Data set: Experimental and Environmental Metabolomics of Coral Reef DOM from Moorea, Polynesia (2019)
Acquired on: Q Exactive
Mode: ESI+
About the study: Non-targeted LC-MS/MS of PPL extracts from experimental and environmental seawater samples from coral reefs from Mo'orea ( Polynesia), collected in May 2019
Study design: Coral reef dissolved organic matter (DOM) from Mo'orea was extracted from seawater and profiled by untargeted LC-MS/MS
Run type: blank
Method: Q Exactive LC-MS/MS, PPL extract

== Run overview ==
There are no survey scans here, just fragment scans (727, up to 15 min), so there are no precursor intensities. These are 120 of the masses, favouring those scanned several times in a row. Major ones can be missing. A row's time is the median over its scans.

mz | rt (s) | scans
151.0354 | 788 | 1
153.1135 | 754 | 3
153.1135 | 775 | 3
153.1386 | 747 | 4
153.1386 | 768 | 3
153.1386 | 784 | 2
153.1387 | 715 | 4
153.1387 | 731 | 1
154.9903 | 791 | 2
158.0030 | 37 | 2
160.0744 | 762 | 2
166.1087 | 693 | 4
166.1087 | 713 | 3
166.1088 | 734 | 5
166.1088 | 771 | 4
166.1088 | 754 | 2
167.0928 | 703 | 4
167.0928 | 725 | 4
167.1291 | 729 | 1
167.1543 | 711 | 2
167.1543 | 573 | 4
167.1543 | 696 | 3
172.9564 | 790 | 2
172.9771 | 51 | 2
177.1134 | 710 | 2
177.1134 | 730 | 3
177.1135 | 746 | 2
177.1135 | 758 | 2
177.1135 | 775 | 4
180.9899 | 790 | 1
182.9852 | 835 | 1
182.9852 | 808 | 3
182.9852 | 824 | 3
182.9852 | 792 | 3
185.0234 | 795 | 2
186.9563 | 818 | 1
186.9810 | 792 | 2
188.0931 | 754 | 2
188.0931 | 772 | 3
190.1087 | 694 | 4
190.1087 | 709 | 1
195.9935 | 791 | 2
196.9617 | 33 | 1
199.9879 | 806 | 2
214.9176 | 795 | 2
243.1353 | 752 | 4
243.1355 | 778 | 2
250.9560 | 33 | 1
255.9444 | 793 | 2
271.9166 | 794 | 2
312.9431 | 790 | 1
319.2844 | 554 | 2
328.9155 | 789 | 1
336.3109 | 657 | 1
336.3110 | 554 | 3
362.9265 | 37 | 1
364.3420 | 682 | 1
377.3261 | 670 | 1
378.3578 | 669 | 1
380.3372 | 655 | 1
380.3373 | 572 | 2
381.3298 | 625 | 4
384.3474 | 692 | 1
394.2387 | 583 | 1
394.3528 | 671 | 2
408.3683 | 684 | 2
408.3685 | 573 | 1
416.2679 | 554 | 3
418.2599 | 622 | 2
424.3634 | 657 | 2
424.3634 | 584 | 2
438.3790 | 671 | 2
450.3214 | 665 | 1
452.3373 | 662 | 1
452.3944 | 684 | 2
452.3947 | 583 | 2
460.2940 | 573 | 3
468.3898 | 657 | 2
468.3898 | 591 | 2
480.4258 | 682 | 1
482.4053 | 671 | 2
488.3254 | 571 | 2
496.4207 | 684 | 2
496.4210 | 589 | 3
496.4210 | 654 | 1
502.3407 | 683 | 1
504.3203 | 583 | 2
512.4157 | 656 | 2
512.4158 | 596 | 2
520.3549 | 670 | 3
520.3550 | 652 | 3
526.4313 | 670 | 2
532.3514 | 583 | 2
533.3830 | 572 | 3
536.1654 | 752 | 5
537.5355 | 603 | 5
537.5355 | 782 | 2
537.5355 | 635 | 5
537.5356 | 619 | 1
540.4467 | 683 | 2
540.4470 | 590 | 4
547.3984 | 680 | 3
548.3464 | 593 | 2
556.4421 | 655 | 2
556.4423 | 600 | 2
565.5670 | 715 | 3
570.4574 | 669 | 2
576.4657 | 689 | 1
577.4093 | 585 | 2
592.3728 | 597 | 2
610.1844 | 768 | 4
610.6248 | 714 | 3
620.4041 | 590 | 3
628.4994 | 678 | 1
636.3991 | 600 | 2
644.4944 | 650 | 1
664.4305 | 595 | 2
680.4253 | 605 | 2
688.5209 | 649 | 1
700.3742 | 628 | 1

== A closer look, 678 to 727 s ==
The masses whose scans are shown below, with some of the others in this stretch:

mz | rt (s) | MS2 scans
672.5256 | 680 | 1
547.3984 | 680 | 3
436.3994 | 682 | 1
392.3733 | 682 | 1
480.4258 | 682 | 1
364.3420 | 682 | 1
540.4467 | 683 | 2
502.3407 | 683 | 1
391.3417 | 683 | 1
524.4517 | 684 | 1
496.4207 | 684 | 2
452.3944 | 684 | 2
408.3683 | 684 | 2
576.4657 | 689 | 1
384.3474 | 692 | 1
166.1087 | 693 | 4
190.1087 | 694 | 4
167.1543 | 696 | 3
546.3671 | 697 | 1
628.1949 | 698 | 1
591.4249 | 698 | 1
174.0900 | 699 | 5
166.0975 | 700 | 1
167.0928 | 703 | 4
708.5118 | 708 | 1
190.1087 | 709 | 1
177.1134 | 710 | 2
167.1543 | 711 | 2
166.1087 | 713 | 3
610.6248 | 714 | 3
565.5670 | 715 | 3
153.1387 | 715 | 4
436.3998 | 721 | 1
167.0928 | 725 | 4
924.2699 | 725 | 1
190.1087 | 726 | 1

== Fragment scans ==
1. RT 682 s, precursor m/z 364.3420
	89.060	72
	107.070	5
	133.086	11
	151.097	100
Tentatively 2-[2-(2-tetradecoxyethoxy)ethoxy]ethanol, CCCCCCCCCCCCCCOCCOCCOCCO or a related isomer (C20H42O4, [M+NH4]+). (p = 0.60). Likely class: Organooxygen compounds.
Assigned peaks: 107.070: C4H11O3+; 151.097: C6H15O4+

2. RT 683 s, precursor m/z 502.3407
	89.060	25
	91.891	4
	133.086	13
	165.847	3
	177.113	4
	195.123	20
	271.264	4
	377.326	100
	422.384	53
Ion formula probably C23H52NO8S+. The call may need more than this one scan. (p = 0.54).
Assigned peaks: 89.060: C4H9O2+; 133.086: C6H13O3+; 177.113: C8H17O4+; 195.123: C8H19O5+; 271.264: C17H35O2+; 377.326: C21H45O5+
Ranked candidates for C23H48O8S [M+NH4]+: 28% CCCCCCCCCCCCCCCOCCOCCOCCOCCOS(=O)(=O)O; 72% other

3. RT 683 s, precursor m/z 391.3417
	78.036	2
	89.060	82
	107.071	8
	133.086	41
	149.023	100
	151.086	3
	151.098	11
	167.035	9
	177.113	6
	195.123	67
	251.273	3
Ion formula C22H47O5+; adduct and structure open. (p = 1.00).
Assigned peaks: 107.071: C4H11O3+; 151.098: C6H15O4+; 195.123: C8H19O5+

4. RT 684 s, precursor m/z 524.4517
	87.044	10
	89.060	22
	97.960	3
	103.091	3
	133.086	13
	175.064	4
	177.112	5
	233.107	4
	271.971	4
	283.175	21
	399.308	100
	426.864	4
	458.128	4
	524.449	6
Ion formula probably C28H62NO7+. Some main peaks are unassigned, so the spectrum may be mixed.

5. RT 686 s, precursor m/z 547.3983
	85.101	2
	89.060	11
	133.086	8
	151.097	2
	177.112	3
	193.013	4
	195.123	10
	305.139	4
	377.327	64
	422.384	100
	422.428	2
By mass alone: 133.086 C6H13O3+, 89.060 C4H9O2+. No formula scored well. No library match.

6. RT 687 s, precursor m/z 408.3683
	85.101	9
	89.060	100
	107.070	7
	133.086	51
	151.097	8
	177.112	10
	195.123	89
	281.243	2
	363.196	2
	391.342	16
Tentatively 2-[2-[2-(2-tetradecoxyethoxy)ethoxy]ethoxy]ethanol, CCCCCCCCCCCCCCOCCOCCOCCOCCO or a related isomer (C22H46O5, [M+NH4]+). (p = 0.64).
Assigned peaks: 85.101: C6H13+; 107.070: C4H11O3+; 151.097: C6H15O4+; 195.123: C8H19O5+; 391.342: C22H47O5+

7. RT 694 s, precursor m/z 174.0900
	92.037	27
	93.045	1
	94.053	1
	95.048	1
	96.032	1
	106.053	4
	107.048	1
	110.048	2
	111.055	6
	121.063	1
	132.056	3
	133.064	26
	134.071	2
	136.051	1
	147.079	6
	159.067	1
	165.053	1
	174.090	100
Neutral losses: HCN to 147.079. By mass alone: 134.071 C7H8N3+, 132.056 C7H6N3+. No formula scored well. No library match.

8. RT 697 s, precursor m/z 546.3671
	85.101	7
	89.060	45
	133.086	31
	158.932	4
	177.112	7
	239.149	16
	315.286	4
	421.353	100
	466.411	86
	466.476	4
Neutral losses: SO3 to 466.411. By mass alone: 133.086 C6H13O3+, 89.060 C4H9O2+, 85.101 C6H13+. Often a marker: 133.086 (polyethylene glycol unit), 89.060 (polyethylene glycol unit); isomers are possible. No formula scored well. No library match.

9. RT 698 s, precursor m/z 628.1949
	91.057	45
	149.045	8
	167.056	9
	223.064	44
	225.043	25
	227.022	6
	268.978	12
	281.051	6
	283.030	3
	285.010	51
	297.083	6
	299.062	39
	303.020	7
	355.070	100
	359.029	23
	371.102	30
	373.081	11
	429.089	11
Reads as siloxane background ion. (p = 0.95)

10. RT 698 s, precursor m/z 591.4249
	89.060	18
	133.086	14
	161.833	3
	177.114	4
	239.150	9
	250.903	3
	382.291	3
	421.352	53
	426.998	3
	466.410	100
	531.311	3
By mass alone: 133.086 C6H13O3+, 89.060 C4H9O2+. Often a marker: 89.060 (polyethylene glycol unit); isomers are possible. No formula scored well. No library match.

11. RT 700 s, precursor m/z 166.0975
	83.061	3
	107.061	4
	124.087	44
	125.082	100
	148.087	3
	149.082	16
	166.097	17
Ion C8H12N3O+, likely [M+H]+ of C8H11N3O; structure open.

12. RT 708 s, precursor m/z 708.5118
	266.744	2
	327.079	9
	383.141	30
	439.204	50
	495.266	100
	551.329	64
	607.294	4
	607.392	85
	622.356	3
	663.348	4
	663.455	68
Reads as siloxane background ion. This scan alone may not settle the call. (p = 0.93)

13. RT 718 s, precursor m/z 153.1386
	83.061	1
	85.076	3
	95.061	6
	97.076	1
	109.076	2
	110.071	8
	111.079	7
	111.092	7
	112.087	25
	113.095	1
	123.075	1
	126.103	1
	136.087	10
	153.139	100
Ion formula probably C9H17N2+. The call may need more than this one scan.

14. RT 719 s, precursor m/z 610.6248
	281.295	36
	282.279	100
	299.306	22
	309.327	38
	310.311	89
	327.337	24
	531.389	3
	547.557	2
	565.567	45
Ion formula probably C38H80N3O2+. Another ion of the same compound would help confirm this. (p = 0.83).
Assigned peaks: 281.295: C18H37N2+; 282.279: C18H36NO+; 299.306: C18H39N2O+; 309.327: C20H41N2+; 310.311: C20H40NO+; 327.337: C20H43N2O+; 565.567: C36H73N2O2+

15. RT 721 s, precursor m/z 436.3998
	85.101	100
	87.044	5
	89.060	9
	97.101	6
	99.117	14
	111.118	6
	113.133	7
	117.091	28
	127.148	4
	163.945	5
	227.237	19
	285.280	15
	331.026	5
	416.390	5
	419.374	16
Tentatively 2-[2-[2-(2-hexadecoxyethoxy)ethoxy]ethoxy]ethanol, CCCCCCCCCCCCCCCCOCCOCCOCCOCCO or a related isomer (C24H50O5, [M+NH4]+). (p = 0.52).
Assigned peaks: 85.101: C6H13+; 87.044: C4H7O2+; 97.101: C7H13+; 99.117: C7H15+; 111.118: C8H15+; 113.133: C8H17+; 117.091: C6H13O2+; 127.148: C9H19+; 227.237: C15H31O+; 419.374: C24H51O5+
Ranked candidates for C24H50O5 [M+NH4]+: 43% 2-[2-[2-(2-hexadecoxyethoxy)ethoxy]ethoxy]ethanol, CCCCCCCCCCCCCCCCOCCOCCOCCOCCO; 8% CCCCCCCCCCCCOCC(C)OCC(C)OCC(C)OCC(C)O; 3% CCCCCCCCCCCCCCCOCC(C)OCCOCCOCCO (in silico); 46% other

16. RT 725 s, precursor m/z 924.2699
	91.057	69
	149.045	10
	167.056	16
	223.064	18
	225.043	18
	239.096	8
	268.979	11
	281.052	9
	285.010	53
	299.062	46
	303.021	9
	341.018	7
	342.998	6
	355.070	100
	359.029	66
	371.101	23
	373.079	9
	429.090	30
Reads as siloxane background ion. (p = 0.95)

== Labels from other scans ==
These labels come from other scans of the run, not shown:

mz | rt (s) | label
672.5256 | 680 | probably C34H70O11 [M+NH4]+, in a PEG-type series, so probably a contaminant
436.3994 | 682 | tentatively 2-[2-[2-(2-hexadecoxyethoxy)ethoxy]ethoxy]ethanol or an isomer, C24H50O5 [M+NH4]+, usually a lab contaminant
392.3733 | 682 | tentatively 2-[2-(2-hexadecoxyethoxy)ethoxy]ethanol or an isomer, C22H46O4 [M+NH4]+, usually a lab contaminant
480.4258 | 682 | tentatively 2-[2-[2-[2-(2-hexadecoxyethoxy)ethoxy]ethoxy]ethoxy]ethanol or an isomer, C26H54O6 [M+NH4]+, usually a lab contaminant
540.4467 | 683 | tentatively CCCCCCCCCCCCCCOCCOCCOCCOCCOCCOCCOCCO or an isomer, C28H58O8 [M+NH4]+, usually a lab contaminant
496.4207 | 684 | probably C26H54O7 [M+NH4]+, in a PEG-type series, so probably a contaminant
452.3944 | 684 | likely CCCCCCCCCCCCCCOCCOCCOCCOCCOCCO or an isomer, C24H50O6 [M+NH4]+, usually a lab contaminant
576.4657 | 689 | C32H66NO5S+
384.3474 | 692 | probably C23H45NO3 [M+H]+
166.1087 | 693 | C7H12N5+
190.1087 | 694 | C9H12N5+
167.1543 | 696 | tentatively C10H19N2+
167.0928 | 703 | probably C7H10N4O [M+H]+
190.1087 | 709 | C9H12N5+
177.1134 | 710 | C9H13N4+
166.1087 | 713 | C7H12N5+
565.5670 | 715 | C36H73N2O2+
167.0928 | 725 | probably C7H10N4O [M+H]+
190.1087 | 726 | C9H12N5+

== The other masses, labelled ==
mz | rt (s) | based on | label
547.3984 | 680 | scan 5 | no label
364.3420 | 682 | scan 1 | tentatively 2-[2-(2-tetradecoxyethoxy)ethoxy]ethanol or an isomer, C20H42O4 [M+NH4]+, usually a lab contaminant
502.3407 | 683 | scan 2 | tentatively C23H52NO8S+
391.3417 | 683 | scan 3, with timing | probably [M+H]+ of the molecule that gives 408.3683 (C22H46O5), usually a lab contaminant
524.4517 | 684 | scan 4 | tentatively C28H62NO7+ (the spectrum may be mixed)
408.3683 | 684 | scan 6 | tentatively 2-[2-[2-(2-tetradecoxyethoxy)ethoxy]ethoxy]ethanol or an isomer, C22H46O5 [M+NH4]+, usually a lab contaminant
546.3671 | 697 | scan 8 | no label
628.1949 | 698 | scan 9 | probably a siloxane background ion
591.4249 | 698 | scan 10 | no label
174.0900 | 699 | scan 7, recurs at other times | no label (perhaps background, or a peak's tail)
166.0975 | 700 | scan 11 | probably C8H11N3O [M+H]+
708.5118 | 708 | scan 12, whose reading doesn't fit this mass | no label
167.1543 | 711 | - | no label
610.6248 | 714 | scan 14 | tentatively C38H80N3O2+
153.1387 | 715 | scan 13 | tentatively C9H17N2+
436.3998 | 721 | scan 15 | tentatively 2-[2-[2-(2-hexadecoxyethoxy)ethoxy]ethoxy]ethanol or an isomer, C24H50O5 [M+NH4]+, usually a lab contaminant
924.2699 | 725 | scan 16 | probably a siloxane background ion

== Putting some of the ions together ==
- At 684 s, 2 masses probably come from one molecule, tentatively 2-[2-[2-(2-tetradecoxyethoxy)ethoxy]ethoxy]ethanol or an isomer (C22H46O5), usually a lab contaminant: 408.3683 [M+NH4]+ and 391.3417 [M+H]+.